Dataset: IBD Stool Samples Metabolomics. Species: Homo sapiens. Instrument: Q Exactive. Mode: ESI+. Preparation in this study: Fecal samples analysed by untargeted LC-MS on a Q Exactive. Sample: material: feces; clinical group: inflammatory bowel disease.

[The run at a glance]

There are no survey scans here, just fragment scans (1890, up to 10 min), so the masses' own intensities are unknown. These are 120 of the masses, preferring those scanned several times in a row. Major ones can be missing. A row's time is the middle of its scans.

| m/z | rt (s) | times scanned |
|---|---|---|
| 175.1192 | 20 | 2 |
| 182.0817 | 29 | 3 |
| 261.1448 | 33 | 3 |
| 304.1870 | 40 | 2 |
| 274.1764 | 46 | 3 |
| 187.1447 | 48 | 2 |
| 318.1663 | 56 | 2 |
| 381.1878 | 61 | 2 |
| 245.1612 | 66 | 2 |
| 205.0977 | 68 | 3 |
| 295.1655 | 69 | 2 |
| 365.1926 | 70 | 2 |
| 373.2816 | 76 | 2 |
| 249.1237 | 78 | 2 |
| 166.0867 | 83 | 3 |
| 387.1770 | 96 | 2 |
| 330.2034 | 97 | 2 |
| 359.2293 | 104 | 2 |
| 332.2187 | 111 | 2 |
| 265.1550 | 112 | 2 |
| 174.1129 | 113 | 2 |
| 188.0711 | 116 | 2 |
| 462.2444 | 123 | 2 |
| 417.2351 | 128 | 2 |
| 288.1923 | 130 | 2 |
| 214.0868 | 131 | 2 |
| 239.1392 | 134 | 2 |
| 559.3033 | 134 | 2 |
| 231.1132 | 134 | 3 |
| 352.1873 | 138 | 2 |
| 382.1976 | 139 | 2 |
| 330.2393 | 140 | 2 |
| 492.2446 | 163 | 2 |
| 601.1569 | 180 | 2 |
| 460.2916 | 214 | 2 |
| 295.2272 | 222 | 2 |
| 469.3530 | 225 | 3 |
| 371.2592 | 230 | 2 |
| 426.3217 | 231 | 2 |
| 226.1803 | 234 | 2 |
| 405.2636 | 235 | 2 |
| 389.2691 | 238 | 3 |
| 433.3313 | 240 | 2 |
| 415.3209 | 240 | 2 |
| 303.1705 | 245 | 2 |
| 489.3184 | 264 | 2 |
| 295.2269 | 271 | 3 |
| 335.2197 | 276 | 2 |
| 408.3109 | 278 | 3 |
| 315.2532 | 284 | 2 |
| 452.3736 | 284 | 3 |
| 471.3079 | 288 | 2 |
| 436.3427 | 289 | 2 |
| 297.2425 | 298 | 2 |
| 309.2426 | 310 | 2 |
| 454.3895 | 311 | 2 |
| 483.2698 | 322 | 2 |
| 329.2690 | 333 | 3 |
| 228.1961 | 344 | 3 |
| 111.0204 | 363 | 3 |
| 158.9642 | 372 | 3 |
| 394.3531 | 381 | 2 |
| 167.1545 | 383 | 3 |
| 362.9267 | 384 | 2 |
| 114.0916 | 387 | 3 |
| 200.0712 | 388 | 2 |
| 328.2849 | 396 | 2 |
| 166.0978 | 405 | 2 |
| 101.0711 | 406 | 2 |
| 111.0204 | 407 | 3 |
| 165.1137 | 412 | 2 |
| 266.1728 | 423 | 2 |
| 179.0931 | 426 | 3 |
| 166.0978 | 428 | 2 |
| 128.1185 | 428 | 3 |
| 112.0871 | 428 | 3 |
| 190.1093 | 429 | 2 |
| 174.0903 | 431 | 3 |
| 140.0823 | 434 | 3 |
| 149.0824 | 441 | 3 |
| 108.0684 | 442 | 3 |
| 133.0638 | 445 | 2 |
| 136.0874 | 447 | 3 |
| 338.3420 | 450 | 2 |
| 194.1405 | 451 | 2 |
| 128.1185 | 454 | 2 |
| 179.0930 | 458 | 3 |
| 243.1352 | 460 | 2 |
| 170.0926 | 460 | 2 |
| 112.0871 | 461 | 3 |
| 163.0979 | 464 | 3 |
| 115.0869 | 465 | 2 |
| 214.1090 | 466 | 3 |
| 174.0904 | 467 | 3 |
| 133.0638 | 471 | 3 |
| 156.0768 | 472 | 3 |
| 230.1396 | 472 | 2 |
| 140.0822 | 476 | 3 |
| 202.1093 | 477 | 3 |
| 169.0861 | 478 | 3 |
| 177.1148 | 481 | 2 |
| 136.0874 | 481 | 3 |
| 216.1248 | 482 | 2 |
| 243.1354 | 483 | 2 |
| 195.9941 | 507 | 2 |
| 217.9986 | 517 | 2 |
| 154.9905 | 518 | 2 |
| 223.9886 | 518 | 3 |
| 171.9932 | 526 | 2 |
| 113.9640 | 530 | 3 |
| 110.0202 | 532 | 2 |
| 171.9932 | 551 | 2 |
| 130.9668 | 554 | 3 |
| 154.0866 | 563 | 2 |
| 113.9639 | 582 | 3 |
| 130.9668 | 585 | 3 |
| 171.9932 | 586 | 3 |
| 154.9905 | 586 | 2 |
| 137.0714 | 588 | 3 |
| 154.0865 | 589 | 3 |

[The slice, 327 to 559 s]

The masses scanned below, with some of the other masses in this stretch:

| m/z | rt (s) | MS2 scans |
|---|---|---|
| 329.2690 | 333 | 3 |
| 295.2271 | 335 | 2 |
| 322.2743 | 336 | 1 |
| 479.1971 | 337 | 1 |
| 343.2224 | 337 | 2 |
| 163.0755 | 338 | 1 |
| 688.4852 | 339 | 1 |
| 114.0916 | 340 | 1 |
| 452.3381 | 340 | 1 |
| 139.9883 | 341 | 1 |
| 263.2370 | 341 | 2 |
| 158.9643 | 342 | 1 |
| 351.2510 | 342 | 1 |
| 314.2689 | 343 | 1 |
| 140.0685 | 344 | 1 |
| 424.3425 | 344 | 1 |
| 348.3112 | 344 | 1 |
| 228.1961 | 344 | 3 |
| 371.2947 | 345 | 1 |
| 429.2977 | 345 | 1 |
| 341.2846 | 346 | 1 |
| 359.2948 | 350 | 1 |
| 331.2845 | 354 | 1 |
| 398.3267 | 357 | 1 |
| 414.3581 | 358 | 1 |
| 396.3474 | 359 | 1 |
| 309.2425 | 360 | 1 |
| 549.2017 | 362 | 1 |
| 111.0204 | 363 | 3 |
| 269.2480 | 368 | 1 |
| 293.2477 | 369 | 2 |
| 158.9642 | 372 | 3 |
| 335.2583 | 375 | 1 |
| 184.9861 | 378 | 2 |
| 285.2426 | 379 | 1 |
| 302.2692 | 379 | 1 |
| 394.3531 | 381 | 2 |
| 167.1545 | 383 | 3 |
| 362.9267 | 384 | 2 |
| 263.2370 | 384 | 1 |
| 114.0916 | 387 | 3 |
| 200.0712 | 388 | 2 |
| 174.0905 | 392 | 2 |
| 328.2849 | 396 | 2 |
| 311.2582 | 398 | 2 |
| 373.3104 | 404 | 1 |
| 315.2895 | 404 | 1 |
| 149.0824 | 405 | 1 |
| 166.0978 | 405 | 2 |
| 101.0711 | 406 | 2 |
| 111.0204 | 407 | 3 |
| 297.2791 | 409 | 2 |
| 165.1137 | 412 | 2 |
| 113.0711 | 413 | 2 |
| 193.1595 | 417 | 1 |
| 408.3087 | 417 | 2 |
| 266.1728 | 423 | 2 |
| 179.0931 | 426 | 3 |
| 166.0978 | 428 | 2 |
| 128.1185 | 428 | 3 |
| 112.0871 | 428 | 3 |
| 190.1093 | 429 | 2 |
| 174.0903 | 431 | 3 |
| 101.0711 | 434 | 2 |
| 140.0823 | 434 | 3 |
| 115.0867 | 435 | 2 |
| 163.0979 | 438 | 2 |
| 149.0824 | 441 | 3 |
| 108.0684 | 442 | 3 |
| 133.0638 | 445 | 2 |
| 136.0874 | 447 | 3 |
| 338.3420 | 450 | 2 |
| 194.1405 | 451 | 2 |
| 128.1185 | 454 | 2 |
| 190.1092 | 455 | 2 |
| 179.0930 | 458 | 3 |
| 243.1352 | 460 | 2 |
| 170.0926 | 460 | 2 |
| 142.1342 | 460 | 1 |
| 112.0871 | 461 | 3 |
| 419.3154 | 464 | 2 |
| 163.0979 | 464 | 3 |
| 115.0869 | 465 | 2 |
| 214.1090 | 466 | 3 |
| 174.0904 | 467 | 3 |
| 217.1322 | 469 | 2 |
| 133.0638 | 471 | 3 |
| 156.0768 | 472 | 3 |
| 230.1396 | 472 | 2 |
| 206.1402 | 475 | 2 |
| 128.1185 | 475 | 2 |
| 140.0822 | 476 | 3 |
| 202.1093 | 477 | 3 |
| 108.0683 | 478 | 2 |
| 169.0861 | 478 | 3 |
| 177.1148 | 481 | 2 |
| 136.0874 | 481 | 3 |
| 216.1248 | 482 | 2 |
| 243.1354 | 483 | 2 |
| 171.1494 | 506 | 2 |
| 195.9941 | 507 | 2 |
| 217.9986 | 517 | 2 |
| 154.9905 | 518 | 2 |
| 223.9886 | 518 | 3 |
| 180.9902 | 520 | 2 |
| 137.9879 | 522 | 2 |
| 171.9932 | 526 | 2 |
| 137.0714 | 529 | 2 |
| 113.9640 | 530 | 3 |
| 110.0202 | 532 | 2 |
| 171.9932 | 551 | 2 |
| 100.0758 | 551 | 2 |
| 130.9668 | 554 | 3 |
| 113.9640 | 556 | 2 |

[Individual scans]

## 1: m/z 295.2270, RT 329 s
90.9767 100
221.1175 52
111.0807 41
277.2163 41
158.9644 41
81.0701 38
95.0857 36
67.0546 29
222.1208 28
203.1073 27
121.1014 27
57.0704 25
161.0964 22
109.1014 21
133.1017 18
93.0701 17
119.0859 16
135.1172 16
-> The ion is C18H31O3+. Estimated probability 0.99.
Peak formulas, by exact mass:
277.2163 C18H29O2+ (loss of H2O)
161.0964 C11H13O+
135.1172 C10H15+ (loss of C8H16O3)
133.1017 C10H13+ (loss of C8H18O3)
121.1014 C9H13+ (loss of C9H18O3)
119.0859 C9H11+ (loss of C9H20O3)
111.0807 C7H11O+ (loss of C11H20O2)
109.1014 C8H13+ (loss of C10H18O3)
95.0857 C7H11+
93.0701 C7H9+
81.0701 C6H9+
67.0546 C5H7+
57.0704 C4H9+

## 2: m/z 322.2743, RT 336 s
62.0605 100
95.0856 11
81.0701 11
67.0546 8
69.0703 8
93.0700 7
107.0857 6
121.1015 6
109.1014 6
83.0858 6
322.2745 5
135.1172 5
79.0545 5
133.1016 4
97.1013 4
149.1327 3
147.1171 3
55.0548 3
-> A weak lead: NAE 18:3, C20H35NO2, [M+H]+. Estimated probability 0.97.
Peak formulas, by exact mass:
322.2745 C20H36NO2+ precursor
135.1172 C10H15+ (loss of C10H21NO2)
133.1016 C10H13+ (loss of C10H23NO2)
121.1015 C9H13+
109.1014 C8H13+
107.0857 C8H11+
95.0856 C7H11+
93.0700 C7H9+
83.0858 C6H11+
81.0701 C6H9+
79.0545 C6H7+
69.0703 C5H9+
67.0546 C5H7+
62.0605 C2H8NO+

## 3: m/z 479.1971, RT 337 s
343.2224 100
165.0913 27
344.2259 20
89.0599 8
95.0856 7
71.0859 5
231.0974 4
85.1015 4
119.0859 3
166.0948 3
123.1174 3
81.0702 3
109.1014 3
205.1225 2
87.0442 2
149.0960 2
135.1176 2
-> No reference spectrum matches. No formula scored well. Low-mass fragments fit 95.0856 C7H11+, 89.0599 C4H9O2+, 71.0859 C5H11+.

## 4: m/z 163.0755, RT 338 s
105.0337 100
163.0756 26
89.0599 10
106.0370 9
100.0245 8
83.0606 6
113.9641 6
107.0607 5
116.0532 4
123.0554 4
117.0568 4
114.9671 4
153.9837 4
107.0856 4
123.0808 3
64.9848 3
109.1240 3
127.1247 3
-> Ion C10H11O2+, likely [M+H]+ of C10H10O2; structure open. Estimated probability 0.89.
Candidates for C10H10O2 [M+H]+, with the chance of each:
10% 1-hexa-1,3,5-triynoxybutan-2-ol, C#CC#CC#COCC(O)CC
10% Allyl benzoate, C=CCOC(=O)c1ccccc1
10% 3-methyl-2,4-benzodioxepine, CC1OC=c2ccccc2=CO1
70% none of these
Peak formulas, by exact mass:
163.0756 C10H11O2+ precursor
105.0337 C7H5O+ (loss of C3H6O)

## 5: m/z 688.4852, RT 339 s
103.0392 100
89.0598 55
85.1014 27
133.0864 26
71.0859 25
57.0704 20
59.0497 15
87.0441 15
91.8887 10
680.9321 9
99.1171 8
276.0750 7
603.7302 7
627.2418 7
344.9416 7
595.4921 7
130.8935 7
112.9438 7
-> Ion C33H70NO13+, likely [M+NH4]+ of C33H66O13; structure open. Estimated probability 0.96. Likely class: Carboxylic acids and derivatives.
Candidates for C33H66O13 [M+NH4]+, with the chance of each:
19% CCCCCCCCCCCOCCOCCOCCOCCOCCOCCOCCOCCOCCOCCOCC(=O)O (in silico)
81% none of these
Peak formulas, by exact mass:
133.0864 C6H13O3+
103.0392 C4H7O3+
99.1171 C7H15+
89.0598 C4H9O2+
87.0441 C4H7O2+
85.1014 C6H13+
71.0859 C5H11+
59.0497 C3H7O+
57.0704 C4H9+

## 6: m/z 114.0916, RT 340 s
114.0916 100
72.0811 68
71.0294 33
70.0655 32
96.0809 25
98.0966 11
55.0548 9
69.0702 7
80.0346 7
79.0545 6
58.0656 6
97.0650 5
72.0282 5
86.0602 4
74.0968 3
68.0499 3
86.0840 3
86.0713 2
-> Ion C6H12NO+, likely [M+H]+ of C6H11NO; structure open. Estimated probability 0.87.
Candidates for C6H11NO [M+H]+, with the chance of each:
8% 3-iminohexan-2-one, CCCC(=N)C(C)=O
5% 2-Acetylpyrrolidine, CC(=O)C1CCCN1
3% 5-iminohexan-2-one, CC(=N)CCC(C)=O
84% none of these
Peak formulas, by exact mass:
114.0916 C6H12NO+ precursor
97.0650 C6H9O+ (loss of NH3)
96.0809 C6H10N+ (loss of H2O)
86.0602 C4H8NO+ (loss of C2H4)
79.0545 C6H7+ (loss of H2O + NH3)
72.0811 C4H10N+ (loss of C2H2O)
70.0655 C4H8N+ (loss of C2H4O)
69.0702 C5H9+ (loss of CH3NO)
68.0499 C4H6N+ (loss of C2H6O)
58.0656 C3H8N+ (loss of C3H4O)
55.0548 C4H7+ (loss of C2H5NO)

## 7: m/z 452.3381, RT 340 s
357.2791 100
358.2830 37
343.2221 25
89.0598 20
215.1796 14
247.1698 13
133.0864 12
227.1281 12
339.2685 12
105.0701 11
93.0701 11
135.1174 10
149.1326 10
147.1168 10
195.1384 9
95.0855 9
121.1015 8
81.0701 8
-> Ion C26H46NO5+, likely [M+NH4]+ of C26H42O5; structure open. Estimated probability 0.91. Likely class: Steroids and steroid derivatives.
Candidates for C26H42O5 [M+NH4]+, with the chance of each:
25% CC(=O)OC1CCC2(C)C(CCC3C2CC(O)C2(C)C(C(C)CCC(=O)O)CCC32)C1
13% CC(=O)OC1CCC2(C)C(C1)CC(O)C1C2CCC2(C)C(C(C)CCC(=O)O)CCC12
13% CC(=O)OC1CC2CC(O)CCC2(C)C2CCC3(C)C(C(C)CCC(=O)O)CCC3C12
7% CC(=O)OC1CC2C(CCC3CC(O)CCC32C)C2CCC(C(C)CCC(=O)O)C12C
42% none of these
Peak formulas, by exact mass:
357.2791 C24H37O2+
339.2685 C24H35O+
247.1698 C16H23O2+
227.1281 C12H19O4+
215.1796 C16H23+
195.1384 C12H19O2+
149.1326 C11H17+
147.1168 C11H15+
135.1174 C10H15+
121.1015 C9H13+
105.0701 C8H9+
95.0855 C7H11+
93.0701 C7H9+
81.0701 C6H9+

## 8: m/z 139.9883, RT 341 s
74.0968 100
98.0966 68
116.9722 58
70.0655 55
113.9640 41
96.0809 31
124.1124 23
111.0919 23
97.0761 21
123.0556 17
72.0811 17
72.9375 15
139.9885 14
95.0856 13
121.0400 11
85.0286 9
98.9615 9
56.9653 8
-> Reads as inorganic or metal-containing ion. A better scan would help confirm this. Estimated probability 0.78.

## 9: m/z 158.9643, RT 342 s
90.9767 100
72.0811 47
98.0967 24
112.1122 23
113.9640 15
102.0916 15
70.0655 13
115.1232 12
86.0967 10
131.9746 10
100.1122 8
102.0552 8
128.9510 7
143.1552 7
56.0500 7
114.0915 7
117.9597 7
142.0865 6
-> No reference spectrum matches. No formula scored well.

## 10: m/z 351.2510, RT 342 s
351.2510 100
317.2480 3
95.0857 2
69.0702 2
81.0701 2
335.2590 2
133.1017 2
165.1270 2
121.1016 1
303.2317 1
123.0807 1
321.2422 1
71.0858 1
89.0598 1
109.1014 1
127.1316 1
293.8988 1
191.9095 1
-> Tentative composition C19H36NaO4+. Another ion of the same compound would help confirm this. Estimated probability 0.76.
Peak formulas, by exact mass:
351.2510 C19H36NaO4+ precursor
165.1270 C11H17O+
133.1017 C10H13+
123.0807 C8H11O+
121.1016 C9H13+
109.1014 C8H13+
95.0857 C7H11+
81.0701 C6H9+
71.0858 C5H11+
69.0702 C5H9+

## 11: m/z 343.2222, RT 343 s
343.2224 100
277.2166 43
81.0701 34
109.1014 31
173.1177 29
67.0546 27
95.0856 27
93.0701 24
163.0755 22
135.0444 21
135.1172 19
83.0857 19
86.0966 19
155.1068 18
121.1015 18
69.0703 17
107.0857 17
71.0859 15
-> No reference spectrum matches. No formula scored well. Low-mass fragments fit 173.1177 C9H17O3+, 155.1068 C9H15O2+, 135.1172 C10H15+, 121.1015 C9H13+, 109.1014 C8H13+, 107.0857 C8H11+, 95.0856 C7H11+, 93.0701 C7H9+, 86.0966 C5H12N+, 83.0857 C6H11+, 81.0701 C6H9+, 71.0859 C5H11+, 69.0703 C5H9+, 67.0546 C5H7+.

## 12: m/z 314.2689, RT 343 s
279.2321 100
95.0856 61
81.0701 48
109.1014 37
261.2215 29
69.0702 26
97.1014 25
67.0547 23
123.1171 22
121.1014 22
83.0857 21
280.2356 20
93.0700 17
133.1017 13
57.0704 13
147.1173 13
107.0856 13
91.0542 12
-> The ion is C18H36NO3+. Estimated probability 1.00.
Peak formulas, by exact mass:
279.2321 C18H31O2+ (loss of H2O + NH3)
261.2215 C18H29O+ (loss of 2 H2O + NH3)
147.1173 C11H15+
133.1017 C10H13+
123.1171 C9H15+ (loss of C9H21NO3)
121.1014 C9H13+
109.1014 C8H13+
107.0856 C8H11+
97.1014 C7H13+
95.0856 C7H11+
93.0700 C7H9+
91.0542 C7H7+
83.0857 C6H11+
81.0701 C6H9+
69.0702 C5H9+
67.0547 C5H7+
57.0704 C4H9+

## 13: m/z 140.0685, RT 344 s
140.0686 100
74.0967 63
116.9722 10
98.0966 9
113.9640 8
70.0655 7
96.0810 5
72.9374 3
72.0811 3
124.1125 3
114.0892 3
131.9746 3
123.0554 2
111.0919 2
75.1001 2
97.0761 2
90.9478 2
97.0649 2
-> Tentative composition C5H11NNaO2+. This spectrum alone may not be enough to confirm it.

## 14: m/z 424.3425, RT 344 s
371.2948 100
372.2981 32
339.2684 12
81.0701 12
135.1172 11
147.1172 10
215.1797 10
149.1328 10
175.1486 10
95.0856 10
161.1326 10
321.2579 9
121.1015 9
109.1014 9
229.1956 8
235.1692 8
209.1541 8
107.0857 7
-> Likely Methyl Deoxycholate, COC(=O)CCC(C)C1CCC2C3CCC4CC(O)CCC4(C)C3CC(O)C12C or a close isomer (C25H42O4, [M+NH4]+). Estimated probability 0.88. Likely class: Steroids and steroid derivatives.
Candidates for C25H42O4 [M+NH4]+, with the chance of each:
39% Methyl Deoxycholate, COC(=O)CCC(C)C1CCC2C3CCC4CC(O)CCC4(C)C3CC(O)C12C
8% COC(=O)CCC(C)C1CCC2C3C(O)CC4CC(O)CCC4(C)C3CCC12C
4% COC(=O)CCC(C)C1CCC2C3CC(O)C4CC(O)CCC4(C)C3CCC12C
3% COC(=O)CCC(C)C1CCC2C3CCC4CC(O)CCC4(C)C3C(O)CC12C
46% none of these
Peak formulas, by exact mass:
371.2948 C25H39O2+ (loss of 2 H2O + NH3)
339.2684 C24H35O+
321.2579 C24H33+
235.1692 C15H23O2+ (loss of C10H23NO2)
229.1956 C17H25+
215.1797 C16H23+
209.1541 C13H21O2+
175.1486 C13H19+
161.1326 C12H17+
149.1328 C11H17+
147.1172 C11H15+
135.1172 C10H15+
121.1015 C9H13+
109.1014 C8H13+
107.0857 C8H11+
95.0856 C7H11+
81.0701 C6H9+

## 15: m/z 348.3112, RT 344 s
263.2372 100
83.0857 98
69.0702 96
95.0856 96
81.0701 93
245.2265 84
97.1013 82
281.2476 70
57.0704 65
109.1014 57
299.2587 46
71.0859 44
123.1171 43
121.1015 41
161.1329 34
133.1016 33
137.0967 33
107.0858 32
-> Ion C19H42NO4+, likely [M+NH4]+ of C19H38O4; structure open. Estimated probability 0.99. Likely class: Fatty Acyls.
Candidates for C19H38O4 [M+NH4]+, with the chance of each:
23% 9-hydroxy-10-methoxyoctadecanoic acid, CCCCCCCCC(OC)C(O)CCCCCCCC(=O)O
8% methyl 9,18-dihydroxyoctadecanoate, COC(=O)CCCCCCCC(O)CCCCCCCCCO
7% 10-hydroxy-9-methoxyoctadecanoic acid, CCCCCCCCC(O)C(CCCCCCCC(=O)O)OC
4% methyl 10,18-dihydroxyoctadecanoate, COC(=O)CCCCCCCCC(O)CCCCCCCCO
58% none of these
Peak formulas, by exact mass:
299.2587 C18H35O3+
281.2476 C18H33O2+
263.2372 C18H31O+
245.2265 C18H29+
161.1329 C12H17+
137.0967 C9H13O+
133.1016 C10H13+
123.1171 C9H15+
121.1015 C9H13+
109.1014 C8H13+
107.0858 C8H11+
97.1013 C7H13+
95.0856 C7H11+
83.0857 C6H11+
81.0701 C6H9+
71.0859 C5H11+
69.0702 C5H9+
57.0704 C4H9+

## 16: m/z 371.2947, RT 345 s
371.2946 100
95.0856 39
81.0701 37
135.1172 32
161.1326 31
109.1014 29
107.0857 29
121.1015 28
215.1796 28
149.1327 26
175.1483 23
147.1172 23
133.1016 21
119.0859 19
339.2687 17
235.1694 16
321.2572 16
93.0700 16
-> Elutes with scan 14, and the two masses fit one molecule, C25H42O4, as [M+NH4]+ there and [M+H-2H2O]+ here. That would make the ion C25H39O2+.
Peak formulas, by exact mass:
371.2946 C25H39O2+ precursor
339.2687 C24H35O+ (loss of CH4O)
321.2572 C24H33+
235.1694 C15H23O2+ (loss of C10H16)
215.1796 C16H23+ (loss of C9H16O2)
175.1483 C13H19+ (loss of C12H20O2)
161.1326 C12H17+
149.1327 C11H17+
147.1172 C11H15+
135.1172 C10H15+
133.1016 C10H13+
121.1015 C9H13+
119.0859 C9H11+
109.1014 C8H13+
107.0857 C8H11+
95.0856 C7H11+
93.0700 C7H9+
81.0701 C6H9+

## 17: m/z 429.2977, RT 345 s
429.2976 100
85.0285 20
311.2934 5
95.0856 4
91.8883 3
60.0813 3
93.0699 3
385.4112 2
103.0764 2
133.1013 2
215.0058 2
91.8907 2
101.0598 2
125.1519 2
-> Appears at about the same time as scan 14, and the two masses fit one molecule, C25H42O4, as [M+NH4]+ there and [M+Na]+ here. Likely Methyl Deoxycholate, COC(=O)CCC(C)C1CCC2C3CCC4CC(O)CCC4(C)C3CC(O)C12C or a close isomer (C25H42O4, [M+Na]+). Estimated probability 0.82. Likely class: Steroids and steroid derivatives. Another ion of the same compound would help confirm this.
Peak formulas, by exact mass:
429.2976 C25H42NaO4+ precursor
133.1013 C10H13+
103.0764 C5H11O2+
101.0598 C5H9O2+
95.0856 C7H11+
93.0699 C7H9+
85.0285 C4H5O2+

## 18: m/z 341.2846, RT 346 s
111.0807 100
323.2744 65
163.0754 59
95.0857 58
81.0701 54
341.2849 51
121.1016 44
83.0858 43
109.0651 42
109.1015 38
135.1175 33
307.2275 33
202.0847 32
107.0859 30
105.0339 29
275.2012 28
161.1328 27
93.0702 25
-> The ion is C24H37O+. Estimated probability 0.97. Likely class: Steroids and steroid derivatives.
Peak formulas, by exact mass:
341.2849 C24H37O+ precursor
323.2744 C24H35+ (loss of H2O)
161.1328 C12H17+ (loss of C12H20O)
135.1175 C10H15+
121.1016 C9H13+
111.0807 C7H11O+
109.1015 C8H13+
109.0651 C7H9O+
107.0859 C8H11+
105.0339 C7H5O+
95.0857 C7H11+
93.0702 C7H9+
83.0858 C6H11+
81.0701 C6H9+

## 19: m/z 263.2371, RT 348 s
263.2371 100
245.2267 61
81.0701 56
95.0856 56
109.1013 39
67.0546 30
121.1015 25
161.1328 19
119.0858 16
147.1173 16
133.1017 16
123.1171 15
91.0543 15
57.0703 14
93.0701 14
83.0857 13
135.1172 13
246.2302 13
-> The ion is C18H31O+. Estimated probability 1.00. Likely class: Fatty Acyls.
Peak formulas, by exact mass:
263.2371 C18H31O+ precursor
245.2267 C18H29+ (loss of H2O)
161.1328 C12H17+ (loss of C6H14O)
147.1173 C11H15+ (loss of C7H16O)
135.1172 C10H15+ (loss of C8H16O)
133.1017 C10H13+ (loss of C8H18O)
123.1171 C9H15+ (loss of C9H16O)
121.1015 C9H13+ (loss of C9H18O)
119.0858 C9H11+ (loss of C9H20O)
109.1013 C8H13+ (loss of C10H18O)
95.0856 C7H11+ (loss of C11H20O)
93.0701 C7H9+ (loss of C11H22O)
91.0543 C7H7+ (loss of C11H24O)
83.0857 C6H11+ (loss of C12H20O)
81.0701 C6H9+ (loss of C12H22O)
67.0546 C5H7+ (loss of C13H24O)
57.0703 C4H9+

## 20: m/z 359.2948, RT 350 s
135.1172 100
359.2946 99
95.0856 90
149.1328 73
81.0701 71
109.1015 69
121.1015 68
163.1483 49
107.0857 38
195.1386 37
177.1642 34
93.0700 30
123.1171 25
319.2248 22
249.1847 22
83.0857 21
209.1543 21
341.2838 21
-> [M+H-H2O]+ of Lithocholic acid (C24H40O3); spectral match. C1C(O)CCC2(C)C1CCC1C2CCC2(C)C(C(C)CCC(=O)O)CCC12 Stereochemistry is not determined. Class: Steroids and steroid derivatives.
Peak formulas, by exact mass:
359.2946 C24H39O2+ precursor
341.2838 C24H37O+ (loss of H2O)
249.1847 C16H25O2+ (loss of C8H14)
209.1543 C13H21O2+ (loss of C11H18)
195.1386 C12H19O2+ (loss of C12H20)
177.1642 C13H21+ (loss of C11H18O2)
163.1483 C12H19+ (loss of C12H20O2)
149.1328 C11H17+
135.1172 C10H15+
123.1171 C9H15+
121.1015 C9H13+
109.1015 C8H13+
107.0857 C8H11+
95.0856 C7H11+
93.0700 C7H9+
83.0857 C6H11+
81.0701 C6H9+

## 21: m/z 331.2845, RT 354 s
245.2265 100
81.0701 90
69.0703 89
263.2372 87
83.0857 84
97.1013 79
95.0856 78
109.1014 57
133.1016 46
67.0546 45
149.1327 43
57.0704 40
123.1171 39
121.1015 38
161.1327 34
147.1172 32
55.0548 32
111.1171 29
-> Ion C19H39O4+, likely [M+H]+ of C19H38O4; structure open. Estimated probability 0.98. Likely class: Fatty Acyls.
Candidates for C19H38O4 [M+H]+, with the chance of each:
18% methyl 9,18-dihydroxyoctadecanoate, COC(=O)CCCCCCCC(O)CCCCCCCCCO
16% methyl 10,18-dihydroxyoctadecanoate, COC(=O)CCCCCCCCC(O)CCCCCCCCO
4% methyl 9,10-dihydroxyoctadecanoate, CCCCCCCCC(O)C(O)CCCCCCCC(=O)OC
62% none of these
Peak formulas, by exact mass:
263.2372 C18H31O+
245.2265 C18H29+
161.1327 C12H17+
149.1327 C11H17+
147.1172 C11H15+
133.1016 C10H13+
123.1171 C9H15+
121.1015 C9H13+
111.1171 C8H15+
109.1014 C8H13+
97.1013 C7H13+
95.0856 C7H11+
83.0857 C6H11+
81.0701 C6H9+
69.0703 C5H9+
67.0546 C5H7+
57.0704 C4H9+
55.0548 C4H7+

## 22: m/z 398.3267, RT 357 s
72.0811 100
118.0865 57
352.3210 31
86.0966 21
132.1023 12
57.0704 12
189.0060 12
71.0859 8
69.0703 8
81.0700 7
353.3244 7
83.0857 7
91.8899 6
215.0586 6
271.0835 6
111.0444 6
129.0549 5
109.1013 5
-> The ion is C23H44NO4+. Estimated probability 1.00. Likely class: Carboxylic acids and derivatives.
Peak formulas, by exact mass:
352.3210 C22H42NO2+ (loss of CH2O2)
132.1023 C6H14NO2+
129.0549 C6H9O3+
118.0865 C5H12NO2+
111.0444 C6H7O2+
109.1013 C8H13+
86.0966 C5H12N+
83.0857 C6H11+
81.0700 C6H9+
72.0811 C4H10N+
71.0859 C5H11+
69.0703 C5H9+
57.0704 C4H9+

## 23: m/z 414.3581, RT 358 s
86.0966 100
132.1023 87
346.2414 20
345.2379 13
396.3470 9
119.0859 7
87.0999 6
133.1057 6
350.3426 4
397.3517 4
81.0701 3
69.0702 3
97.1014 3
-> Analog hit: 3-hydroxyhexadecanoyl leucine | CCCCCCCCCCCCCC(O)CC(=O)NC(CC(C)C)C(=O)O | [M+H]+ | delta +28.0313 | +C2H4. So [M+H]+ of C24H47NO4. Likely change: C2H4 more (chain two carbons longer, or two methyls). Treat the relationship as a lead only.
Peak formulas, by exact mass:
396.3470 C24H46NO3+ (loss of H2O)
350.3426 C23H44NO+ (loss of CH2O2 + H2O)
132.1023 C6H14NO2+
97.1014 C7H13+
86.0966 C5H12N+
81.0701 C6H9+
69.0702 C5H9+

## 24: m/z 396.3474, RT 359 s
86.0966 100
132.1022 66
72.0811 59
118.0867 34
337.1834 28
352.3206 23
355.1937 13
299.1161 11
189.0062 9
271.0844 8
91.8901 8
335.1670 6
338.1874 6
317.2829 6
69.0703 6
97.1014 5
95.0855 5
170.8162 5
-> Ion C24H46NO3+, likely [M+H]+ of C24H45NO3; structure open. Estimated probability 0.82. Likely class: Carboxylic acids and derivatives.
Peak formulas, by exact mass:
352.3206 C22H42NO2+ (loss of C2H4O)
132.1022 C6H14NO2+
118.0867 C5H12NO2+
97.1014 C7H13+
95.0855 C7H11+
86.0966 C5H12N+
72.0811 C4H10N+
69.0703 C5H9+

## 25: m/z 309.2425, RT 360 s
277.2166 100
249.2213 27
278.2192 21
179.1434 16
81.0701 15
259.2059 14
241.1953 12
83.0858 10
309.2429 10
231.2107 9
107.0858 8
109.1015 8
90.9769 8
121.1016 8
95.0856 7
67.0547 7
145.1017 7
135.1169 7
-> Ion C19H33O3+, likely [M+H]+ of C19H32O3; structure open. Estimated probability 0.82.
Peak formulas, by exact mass:
309.2429 C19H33O3+ precursor
277.2166 C18H29O2+ (loss of CH4O)
259.2059 C18H27O+
249.2213 C17H29O+ (loss of C2H4O2)
241.1953 C18H25+
231.2107 C17H27+ (loss of C2H6O3)
179.1434 C12H19O+ (loss of C7H14O2)
145.1017 C11H13+
135.1169 C10H15+ (loss of C9H18O3)
121.1016 C9H13+ (loss of C10H20O3)
109.1015 C8H13+
107.0858 C8H11+
95.0856 C7H11+
83.0858 C6H11+
81.0701 C6H9+
67.0547 C5H7+

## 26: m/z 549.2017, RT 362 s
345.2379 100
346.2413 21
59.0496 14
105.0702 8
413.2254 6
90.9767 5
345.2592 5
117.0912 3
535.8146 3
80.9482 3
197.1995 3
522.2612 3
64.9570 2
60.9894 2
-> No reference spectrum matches. No formula scored well. Low-mass fragments fit 105.0702 C8H9+, 59.0496 C3H7O+.

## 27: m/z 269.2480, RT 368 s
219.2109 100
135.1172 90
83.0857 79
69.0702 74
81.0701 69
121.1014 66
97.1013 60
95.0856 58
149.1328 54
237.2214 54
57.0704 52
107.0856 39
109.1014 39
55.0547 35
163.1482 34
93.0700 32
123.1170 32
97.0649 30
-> The ion is C17H33O2+. Estimated probability 1.00. Likely class: Fatty Acyls.
Candidates for C17H34O3 [M+H-H2O]+, with the chance of each:
7% methyl 7-hydroxyhexadecanoate, CCCCCCCCCC(O)CCCCCC(=O)OC
7% methyl 10-hydroxyhexadecanoate, CCCCCCC(O)CCCCCCCCC(=O)OC
6% methyl 8-hydroxyhexadecanoate, CCCCCCCCC(O)CCCCCCC(=O)OC
5% methyl 6-hydroxyhexadecanoate, CCCCCCCCCCC(O)CCCCC(=O)OC
3% methyl 9-hydroxyhexadecanoate, CCCCCCCC(O)CCCCCCCC(=O)OC
72% none of these
Peak formulas, by exact mass:
237.2214 C16H29O+ (loss of CH4O)
219.2109 C16H27+
135.1172 C10H15+
123.1170 C9H15+ (loss of C8H18O2)
121.1014 C9H13+
109.1014 C8H13+ (loss of C9H20O2)
107.0856 C8H11+
97.1013 C7H13+ (loss of C10H20O2)
97.0649 C6H9O+ (loss of C11H24O)
95.0856 C7H11+ (loss of C10H22O2)
93.0700 C7H9+
83.0857 C6H11+ (loss of C11H22O2)
81.0701 C6H9+ (loss of C11H24O2)
69.0702 C5H9+
57.0704 C4H9+
55.0547 C4H7+

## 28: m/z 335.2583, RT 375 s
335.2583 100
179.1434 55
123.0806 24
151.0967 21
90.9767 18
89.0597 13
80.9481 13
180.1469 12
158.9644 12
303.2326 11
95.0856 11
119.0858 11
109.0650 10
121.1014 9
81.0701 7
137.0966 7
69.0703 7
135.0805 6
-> The ion is C21H35O3+. Estimated probability 0.99.
Candidates, with the chance of each:
15% methyl 9-(3,4-dimethyl-5-pentylfuran-2-yl)non-8-enoate, CCCCCc1oc(C=CCCCCCCC(=O)OC)c(C)c1C as [M+H]+
4% CCCCCc1oc(C(O)CCCCCCCC(=O)OC)c(C)c1C as [M+H-H2O]+
81% none of these
Peak formulas, by exact mass:
335.2583 C21H35O3+ precursor
303.2326 C20H31O2+ (loss of CH4O)
179.1434 C12H19O+ (loss of C9H16O2)
137.0966 C9H13O+ (loss of C12H22O2)
135.0805 C9H11O+
123.0806 C8H11O+
121.1014 C9H13+
119.0858 C9H11+
109.0650 C7H9O+
95.0856 C7H11+
81.0701 C6H9+
69.0703 C5H9+

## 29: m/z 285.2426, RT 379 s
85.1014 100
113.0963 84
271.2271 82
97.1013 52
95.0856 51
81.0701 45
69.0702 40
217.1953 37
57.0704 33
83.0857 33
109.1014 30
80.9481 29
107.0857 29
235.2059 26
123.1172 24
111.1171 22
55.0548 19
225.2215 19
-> Ion C17H33O3+, likely [M+H]+ of C17H32O3; structure open. Estimated probability 0.88.
Candidates for C17H32O3 [M+H]+, with the chance of each:
10% methyl 12-oxohexadecanoate, CCCCC(=O)CCCCCCCCCCC(=O)OC
3% methyl 11-oxohexadecanoate, CCCCCC(=O)CCCCCCCCCC(=O)OC
87% none of these
Peak formulas, by exact mass:
271.2271 C16H31O3+ (loss of CH2)
235.2059 C16H27O+
225.2215 C15H29O+ (loss of C2H4O2)
217.1953 C16H25+
123.1172 C9H15+ (loss of C8H18O3)
113.0963 C7H13O+ (loss of C10H20O2)
111.1171 C8H15+ (loss of C9H18O3)
109.1014 C8H13+ (loss of C9H20O3)
107.0857 C8H11+
97.1013 C7H13+ (loss of C10H20O3)
95.0856 C7H11+ (loss of C10H22O3)
85.1014 C6H13+
83.0857 C6H11+
81.0701 C6H9+
69.0702 C5H9+
57.0704 C4H9+
55.0548 C4H7+

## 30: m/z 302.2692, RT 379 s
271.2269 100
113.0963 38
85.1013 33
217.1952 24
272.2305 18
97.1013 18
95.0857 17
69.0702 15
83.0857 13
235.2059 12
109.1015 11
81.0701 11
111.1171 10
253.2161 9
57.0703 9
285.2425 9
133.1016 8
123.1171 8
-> Comes out with scan 29, and together they fit one molecule, C17H32O3, as [M+H]+ there and [M+NH4]+ here. That would make the ion C17H36NO3+.
Peak formulas, by exact mass:
285.2425 C17H33O3+ (loss of NH3)
271.2269 C16H31O3+ (loss of CH5N)
253.2161 C16H29O2+
235.2059 C16H27O+
217.1952 C16H25+
133.1016 C10H13+
123.1171 C9H15+
113.0963 C7H13O+ (loss of C10H23NO2)
111.1171 C8H15+ (loss of C9H21NO3)
109.1015 C8H13+
97.1013 C7H13+
95.0857 C7H11+
85.1013 C6H13+
83.0857 C6H11+
81.0701 C6H9+
69.0702 C5H9+
57.0703 C4H9+

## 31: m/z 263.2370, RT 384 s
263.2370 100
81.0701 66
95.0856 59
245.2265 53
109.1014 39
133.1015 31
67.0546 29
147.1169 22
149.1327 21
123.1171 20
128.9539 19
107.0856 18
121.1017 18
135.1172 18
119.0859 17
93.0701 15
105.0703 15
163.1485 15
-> The ion is C18H31O+. Estimated probability 1.00. Likely class: Fatty Acyls.
Peak formulas, by exact mass:
263.2370 C18H31O+ precursor
245.2265 C18H29+ (loss of H2O)
163.1485 C12H19+ (loss of C6H12O)
149.1327 C11H17+ (loss of C7H14O)
147.1169 C11H15+ (loss of C7H16O)
135.1172 C10H15+ (loss of C8H16O)
133.1015 C10H13+ (loss of C8H18O)
123.1171 C9H15+ (loss of C9H16O)
121.1017 C9H13+ (loss of C9H18O)
119.0859 C9H11+ (loss of C9H20O)
109.1014 C8H13+ (loss of C10H18O)
107.0856 C8H11+ (loss of C10H20O)
105.0703 C8H9+ (loss of C10H22O)
95.0856 C7H11+ (loss of C11H20O)
93.0701 C7H9+ (loss of C11H22O)
81.0701 C6H9+ (loss of C12H22O)
67.0546 C5H7+ (loss of C13H24O)

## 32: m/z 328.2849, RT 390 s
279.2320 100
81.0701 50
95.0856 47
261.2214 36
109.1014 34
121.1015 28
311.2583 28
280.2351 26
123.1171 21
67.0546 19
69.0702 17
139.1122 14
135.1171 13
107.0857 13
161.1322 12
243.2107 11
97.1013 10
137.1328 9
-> A weak lead: FA 18:2;O methyl ester, C19H34O3, [M+NH4]+. Estimated probability 0.58.
Peak formulas, by exact mass:
311.2583 C19H35O3+ (loss of NH3)
279.2320 C18H31O2+
261.2214 C18H29O+
243.2107 C18H27+
161.1322 C12H17+
139.1122 C9H15O+ (loss of C10H23NO2)
137.1328 C10H17+ (loss of C9H21NO3)
135.1171 C10H15+
123.1171 C9H15+
121.1015 C9H13+
109.1014 C8H13+
107.0857 C8H11+
97.1013 C7H13+
95.0856 C7H11+
81.0701 C6H9+
69.0702 C5H9+
67.0546 C5H7+

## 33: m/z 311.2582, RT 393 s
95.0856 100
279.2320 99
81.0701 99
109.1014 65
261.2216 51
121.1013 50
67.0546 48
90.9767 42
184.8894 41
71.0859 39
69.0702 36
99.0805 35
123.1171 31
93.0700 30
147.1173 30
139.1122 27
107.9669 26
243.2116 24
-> Elutes with scan 32, and the two masses fit one molecule, C19H34O3, as [M+NH4]+ there and [M+H]+ here. So this ion is probably C19H35O3+.
Peak formulas, by exact mass:
279.2320 C18H31O2+ (loss of CH4O)
261.2216 C18H29O+
147.1173 C11H15+
139.1122 C9H15O+ (loss of C10H20O2)
123.1171 C9H15+ (loss of C10H20O3)
121.1013 C9H13+ (loss of C10H22O3)
109.1014 C8H13+
99.0805 C6H11O+
95.0856 C7H11+
93.0700 C7H9+
81.0701 C6H9+
71.0859 C5H11+
69.0702 C5H9+
67.0546 C5H7+

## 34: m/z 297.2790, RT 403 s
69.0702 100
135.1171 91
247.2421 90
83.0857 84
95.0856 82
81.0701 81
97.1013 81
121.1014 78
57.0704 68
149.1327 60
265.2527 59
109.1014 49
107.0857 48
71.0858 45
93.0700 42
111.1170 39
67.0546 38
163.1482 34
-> The ion is C19H37O2+. Estimated probability 1.00. Likely class: Fatty Acyls.
Peak formulas, by exact mass:
265.2527 C18H33O+ (loss of CH4O)
247.2421 C18H31+
163.1482 C12H19+
149.1327 C11H17+
135.1171 C10H15+
121.1014 C9H13+
111.1170 C8H15+ (loss of C11H22O2)
109.1014 C8H13+ (loss of C11H24O2)
107.0857 C8H11+
97.1013 C7H13+
95.0856 C7H11+
93.0700 C7H9+
83.0857 C6H11+
81.0701 C6H9+
71.0858 C5H11+
69.0702 C5H9+
67.0546 C5H7+
57.0704 C4H9+

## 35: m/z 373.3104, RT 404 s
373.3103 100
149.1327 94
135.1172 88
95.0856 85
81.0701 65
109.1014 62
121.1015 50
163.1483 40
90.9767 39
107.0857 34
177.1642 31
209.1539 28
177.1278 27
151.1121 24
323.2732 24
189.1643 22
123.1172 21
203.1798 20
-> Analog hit: Lithocholic acid | CC(CCC(=O)O)C1CCC2C3CCC4CC(O)CCC4(C)C3CCC12C | [M+H-H2O]+ | delta +14.0157 | +CH2. That gives C25H41O2+. Probably one more CH2 (methylated form or homolog); the site is not known. The formula is firmer than the structure.
Peak formulas, by exact mass:
373.3103 C25H41O2+ precursor
323.2732 C24H35+
209.1539 C13H21O2+ (loss of C12H20)
203.1798 C15H23+ (loss of C10H18O2)
189.1643 C14H21+ (loss of C11H20O2)
177.1642 C13H21+ (loss of C12H20O2)
177.1278 C12H17O+ (loss of C13H24O)
163.1483 C12H19+
149.1327 C11H17+
135.1172 C10H15+
123.1172 C9H15+
121.1015 C9H13+
109.1014 C8H13+
107.0857 C8H11+
95.0856 C7H11+
81.0701 C6H9+

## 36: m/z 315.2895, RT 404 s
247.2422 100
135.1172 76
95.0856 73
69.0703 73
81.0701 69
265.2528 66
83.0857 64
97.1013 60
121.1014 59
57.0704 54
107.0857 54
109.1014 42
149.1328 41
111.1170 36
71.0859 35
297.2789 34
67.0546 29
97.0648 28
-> Ion C19H39O3+, likely [M+H]+ of C19H38O3; structure open. Estimated probability 0.95. Likely class: Fatty Acyls.
Peak formulas, by exact mass:
297.2789 C19H37O2+ (loss of H2O)
265.2528 C18H33O+
247.2422 C18H31+
149.1328 C11H17+
135.1172 C10H15+
121.1014 C9H13+
111.1170 C8H15+
109.1014 C8H13+
107.0857 C8H11+
97.1013 C7H13+
97.0648 C6H9O+
95.0856 C7H11+
83.0857 C6H11+
81.0701 C6H9+
71.0859 C5H11+
69.0703 C5H9+
67.0546 C5H7+
57.0704 C4H9+

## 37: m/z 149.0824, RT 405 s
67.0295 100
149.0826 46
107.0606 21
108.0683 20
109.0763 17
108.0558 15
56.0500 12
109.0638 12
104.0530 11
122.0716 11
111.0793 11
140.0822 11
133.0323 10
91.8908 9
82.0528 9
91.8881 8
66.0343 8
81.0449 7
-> Ion C7H9N4+, likely [M+H]+ of C7H8N4; structure open. Estimated probability 0.76.
Candidates for C7H8N4 [M+H]+, with the chance of each:
37% (2,6-dimethylpyrimidin-4-yl)cyanamide, Cc1cc(NC#N)nc(C)n1
14% (4,6-Dimethylpyrimidin-2-yl)cyanamide, Cc1cc(C)nc(NC#N)n1
10% 5,7-dimethyl-[1,2,4]triazolo[1,5-a]pyrimidine, Cc1cc(C)n2ncnc2n1
39% none of these
Peak formulas, by exact mass:
149.0826 C7H9N4+ precursor
122.0716 C6H8N3+ (loss of HCN)
109.0763 C6H9N2+ (loss of CN2)
109.0638 C5H7N3+•
108.0683 C6H8N2+•
108.0558 C5H6N3+ (loss of C2H3N)
107.0606 C6H7N2+ (loss of CH2N2)
81.0449 C4H5N2+ (loss of C3H4N2)
67.0295 C3H3N2+ (loss of C4H6N2)
66.0343 C4H4N+ (loss of C3H5N3)
56.0500 C3H6N+ (loss of C4H3N3)

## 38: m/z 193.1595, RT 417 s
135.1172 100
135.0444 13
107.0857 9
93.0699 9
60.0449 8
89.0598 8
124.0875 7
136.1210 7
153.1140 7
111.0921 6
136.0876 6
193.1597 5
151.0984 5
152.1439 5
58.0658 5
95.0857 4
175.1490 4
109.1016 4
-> Tentative composition C13H21O+. Possibly formed in the source. Estimated probability 0.84.
Peak formulas, by exact mass:
193.1597 C13H21O+ precursor
175.1490 C13H19+ (loss of H2O)
135.1172 C10H15+ (loss of C3H6O)
109.1016 C8H13+ (loss of C5H8O)
107.0857 C8H11+ (loss of C5H10O)
95.0857 C7H11+ (loss of C6H10O)
93.0699 C7H9+ (loss of C6H12O)

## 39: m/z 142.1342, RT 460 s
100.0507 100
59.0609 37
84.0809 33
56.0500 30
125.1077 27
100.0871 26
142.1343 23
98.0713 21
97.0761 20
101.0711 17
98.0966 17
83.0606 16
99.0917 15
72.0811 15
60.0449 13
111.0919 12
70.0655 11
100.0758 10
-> The ion is C7H16N3+. Estimated probability 0.96.
Peak formulas, by exact mass:
142.1343 C7H16N3+ precursor
125.1077 C7H13N2+ (loss of NH3)
111.0919 C6H11N2+ (loss of CH5N)
100.0871 C4H10N3+ (loss of C3H6)
99.0917 C5H11N2+ (loss of C2H5N)
98.0966 C6H12N+ (loss of CH4N2)
98.0713 C4H8N3+ (loss of C3H8)
97.0761 C5H9N2+ (loss of C2H7N)
84.0809 C5H10N+ (loss of C2H6N2)
83.0606 C4H7N2+ (loss of C3H9N)
72.0811 C4H10N+ (loss of C3H6N2)
70.0655 C4H8N+ (loss of C3H8N2)
59.0609 C2H7N2+ (loss of C5H9N)
56.0500 C3H6N+ (loss of C4H10N2)

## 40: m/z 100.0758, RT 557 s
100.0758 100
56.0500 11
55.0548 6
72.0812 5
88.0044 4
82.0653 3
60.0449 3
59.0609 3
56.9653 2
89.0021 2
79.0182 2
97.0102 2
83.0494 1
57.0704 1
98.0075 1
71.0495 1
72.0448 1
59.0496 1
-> The ion is C5H10NO+. Estimated probability 1.00.
Peak formulas, by exact mass:
100.0758 C5H10NO+ precursor
83.0494 C5H7O+ (loss of NH3)
82.0653 C5H8N+ (loss of H2O)
72.0812 C4H10N+ (loss of CO)
72.0448 C3H6NO+ (loss of C2H4)
71.0495 C4H7O+ (loss of CH3N)
60.0449 C2H6NO+ (loss of C3H4)
59.0496 C3H7O+ (loss of C2H3N)
57.0704 C4H9+ (loss of HNCO)
56.0500 C3H6N+ (loss of C2H4O)
55.0548 C4H7+ (loss of CH3NO)

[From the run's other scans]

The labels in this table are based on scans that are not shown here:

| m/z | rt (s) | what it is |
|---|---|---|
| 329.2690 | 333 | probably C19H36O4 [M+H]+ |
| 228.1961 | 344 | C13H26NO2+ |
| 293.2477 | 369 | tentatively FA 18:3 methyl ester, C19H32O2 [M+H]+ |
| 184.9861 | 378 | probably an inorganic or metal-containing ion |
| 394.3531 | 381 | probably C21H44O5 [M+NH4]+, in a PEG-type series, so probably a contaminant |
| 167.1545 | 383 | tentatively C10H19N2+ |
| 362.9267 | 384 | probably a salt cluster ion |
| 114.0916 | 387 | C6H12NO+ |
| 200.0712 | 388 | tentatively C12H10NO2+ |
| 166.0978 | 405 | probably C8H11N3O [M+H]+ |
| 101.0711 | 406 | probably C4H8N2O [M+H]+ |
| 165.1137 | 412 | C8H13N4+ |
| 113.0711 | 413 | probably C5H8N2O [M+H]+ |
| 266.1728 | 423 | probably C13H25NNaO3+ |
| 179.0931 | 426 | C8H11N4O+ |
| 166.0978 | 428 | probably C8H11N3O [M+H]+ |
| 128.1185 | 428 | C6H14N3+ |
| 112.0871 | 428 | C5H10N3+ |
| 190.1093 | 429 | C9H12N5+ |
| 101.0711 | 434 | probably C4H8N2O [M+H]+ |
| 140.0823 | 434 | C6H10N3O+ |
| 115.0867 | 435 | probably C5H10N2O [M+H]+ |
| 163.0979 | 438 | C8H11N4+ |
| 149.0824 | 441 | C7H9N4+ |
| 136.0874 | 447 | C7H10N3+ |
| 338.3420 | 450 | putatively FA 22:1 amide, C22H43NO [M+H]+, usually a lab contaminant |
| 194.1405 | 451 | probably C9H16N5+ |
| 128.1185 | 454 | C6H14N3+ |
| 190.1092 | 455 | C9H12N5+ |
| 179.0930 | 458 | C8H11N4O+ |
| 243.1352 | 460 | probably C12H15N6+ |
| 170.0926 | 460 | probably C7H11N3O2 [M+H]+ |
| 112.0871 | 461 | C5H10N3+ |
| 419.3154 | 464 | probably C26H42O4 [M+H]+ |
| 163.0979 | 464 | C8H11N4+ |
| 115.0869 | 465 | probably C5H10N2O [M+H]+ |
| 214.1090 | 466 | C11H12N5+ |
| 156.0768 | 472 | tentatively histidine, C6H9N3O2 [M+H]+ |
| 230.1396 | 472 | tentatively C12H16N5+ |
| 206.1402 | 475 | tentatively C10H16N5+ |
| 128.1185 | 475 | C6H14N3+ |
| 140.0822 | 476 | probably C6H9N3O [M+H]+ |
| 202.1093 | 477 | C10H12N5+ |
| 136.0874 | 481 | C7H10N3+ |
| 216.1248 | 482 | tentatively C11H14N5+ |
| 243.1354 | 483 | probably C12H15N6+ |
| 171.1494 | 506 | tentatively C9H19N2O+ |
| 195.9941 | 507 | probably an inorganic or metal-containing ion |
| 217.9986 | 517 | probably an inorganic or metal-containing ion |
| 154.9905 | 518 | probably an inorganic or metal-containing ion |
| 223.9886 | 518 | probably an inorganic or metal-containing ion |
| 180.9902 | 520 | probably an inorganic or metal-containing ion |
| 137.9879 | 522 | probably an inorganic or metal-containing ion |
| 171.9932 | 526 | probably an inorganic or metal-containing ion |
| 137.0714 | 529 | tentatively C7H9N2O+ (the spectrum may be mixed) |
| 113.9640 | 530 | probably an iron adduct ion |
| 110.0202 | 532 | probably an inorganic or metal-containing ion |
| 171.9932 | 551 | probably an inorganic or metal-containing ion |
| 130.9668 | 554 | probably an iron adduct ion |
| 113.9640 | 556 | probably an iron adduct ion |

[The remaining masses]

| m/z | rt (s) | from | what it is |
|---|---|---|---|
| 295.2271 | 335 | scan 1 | C18H31O3+ |
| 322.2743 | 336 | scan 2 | tentatively NAE 18:3, C20H35NO2 [M+H]+ |
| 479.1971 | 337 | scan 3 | unlabelled |
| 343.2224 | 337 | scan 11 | unlabelled |
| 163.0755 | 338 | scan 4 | probably C10H10O2 [M+H]+ |
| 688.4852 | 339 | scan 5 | probably C33H66O13 [M+NH4]+ |
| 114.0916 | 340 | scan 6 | probably C6H11NO [M+H]+ |
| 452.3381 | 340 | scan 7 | probably C26H42O5 [M+NH4]+ |
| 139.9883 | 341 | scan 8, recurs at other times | probably an inorganic or metal-containing ion (perhaps background, or a peak's tail) |
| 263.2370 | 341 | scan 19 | C18H31O+ |
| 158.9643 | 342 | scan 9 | unlabelled |
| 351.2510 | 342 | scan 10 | tentatively C19H36NaO4+ |
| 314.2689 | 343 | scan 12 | C18H36NO3+ |
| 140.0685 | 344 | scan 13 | tentatively C5H11NNaO2+ |
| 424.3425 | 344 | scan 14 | likely Methyl Deoxycholate or an isomer, C25H42O4 [M+NH4]+ |
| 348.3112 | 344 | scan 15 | probably C19H38O4 [M+NH4]+ |
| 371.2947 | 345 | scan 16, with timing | probably [M+H-2H2O]+ of the molecule that gives 424.3425 (likely Methyl Deoxycholate or an isomer) |
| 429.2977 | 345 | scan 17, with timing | probably [M+Na]+ of the molecule that gives 424.3425 (likely Methyl Deoxycholate or an isomer) |
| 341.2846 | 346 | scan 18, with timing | probably [M+H-2H2O]+ of the molecule that gives 359.2948 (putatively Lithocholic acid) |
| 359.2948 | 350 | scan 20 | putatively Lithocholic acid, C24H40O3 [M+H-H2O]+ |
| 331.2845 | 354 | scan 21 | probably C19H38O4 [M+H]+ |
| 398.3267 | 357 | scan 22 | C23H44NO4+ |
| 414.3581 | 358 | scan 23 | probably C24H47NO4 [M+H]+ |
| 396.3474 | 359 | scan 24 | probably C24H45NO3 [M+H]+ |
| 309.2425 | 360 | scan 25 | probably C19H32O3 [M+H]+ |
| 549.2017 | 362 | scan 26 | unlabelled |
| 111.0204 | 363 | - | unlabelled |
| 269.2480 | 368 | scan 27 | C17H33O2+ |
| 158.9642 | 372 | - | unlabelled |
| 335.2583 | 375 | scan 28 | C21H35O3+ |
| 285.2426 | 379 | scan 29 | probably C17H32O3 [M+H]+ |
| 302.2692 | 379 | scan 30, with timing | probably [M+NH4]+ of the molecule that gives 285.2426 (C17H32O3) |
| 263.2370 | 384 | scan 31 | C18H31O+ |
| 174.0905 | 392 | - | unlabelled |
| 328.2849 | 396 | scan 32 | tentatively FA 18:2;O methyl ester, C19H34O3 [M+NH4]+ |
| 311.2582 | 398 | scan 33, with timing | probably [M+H]+ of the molecule that gives 328.2849 (tentatively FA 18:2;O methyl ester) |
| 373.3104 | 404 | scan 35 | C25H41O2+ |
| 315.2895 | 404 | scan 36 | probably C19H38O3 [M+H]+ |
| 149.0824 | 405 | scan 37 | probably C7H8N4 [M+H]+ |
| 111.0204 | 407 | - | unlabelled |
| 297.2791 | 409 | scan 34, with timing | probably [M+H-H2O]+ of the molecule that gives 315.2895 (C19H38O3) |
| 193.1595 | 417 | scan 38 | tentatively C13H21O+ |
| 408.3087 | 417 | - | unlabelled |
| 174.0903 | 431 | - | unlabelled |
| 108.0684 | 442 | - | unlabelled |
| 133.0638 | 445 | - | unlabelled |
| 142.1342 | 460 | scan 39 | C7H16N3+ |
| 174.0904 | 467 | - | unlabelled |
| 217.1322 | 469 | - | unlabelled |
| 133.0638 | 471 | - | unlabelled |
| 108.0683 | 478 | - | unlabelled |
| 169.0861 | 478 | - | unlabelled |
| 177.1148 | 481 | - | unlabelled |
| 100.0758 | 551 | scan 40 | C5H10NO+ |

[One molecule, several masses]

- At 344 s, 3 masses probably come from one molecule, likely Methyl Deoxycholate or an isomer (C25H42O4): 424.3425 [M+NH4]+, 429.2977 [M+Na]+ and 371.2947 [M+H-2H2O]+.
- At 350 s, 2 masses probably come from one molecule, putatively Lithocholic acid (C24H40O3): 359.2948 [M+H-H2O]+ and 341.2846 [M+H-2H2O]+.
- At 379 s, 2 masses probably come from one molecule, C17H32O3: 285.2426 [M+H]+ and 302.2692 [M+NH4]+.
- At 396 s, 2 masses probably come from one molecule, tentatively FA 18:2;O methyl ester (C19H34O3): 328.2849 [M+NH4]+ and 311.2582 [M+H]+.
- At 404 s, 2 masses probably come from one molecule, C19H38O3: 315.2895 [M+H]+ and 297.2791 [M+H-H2O]+.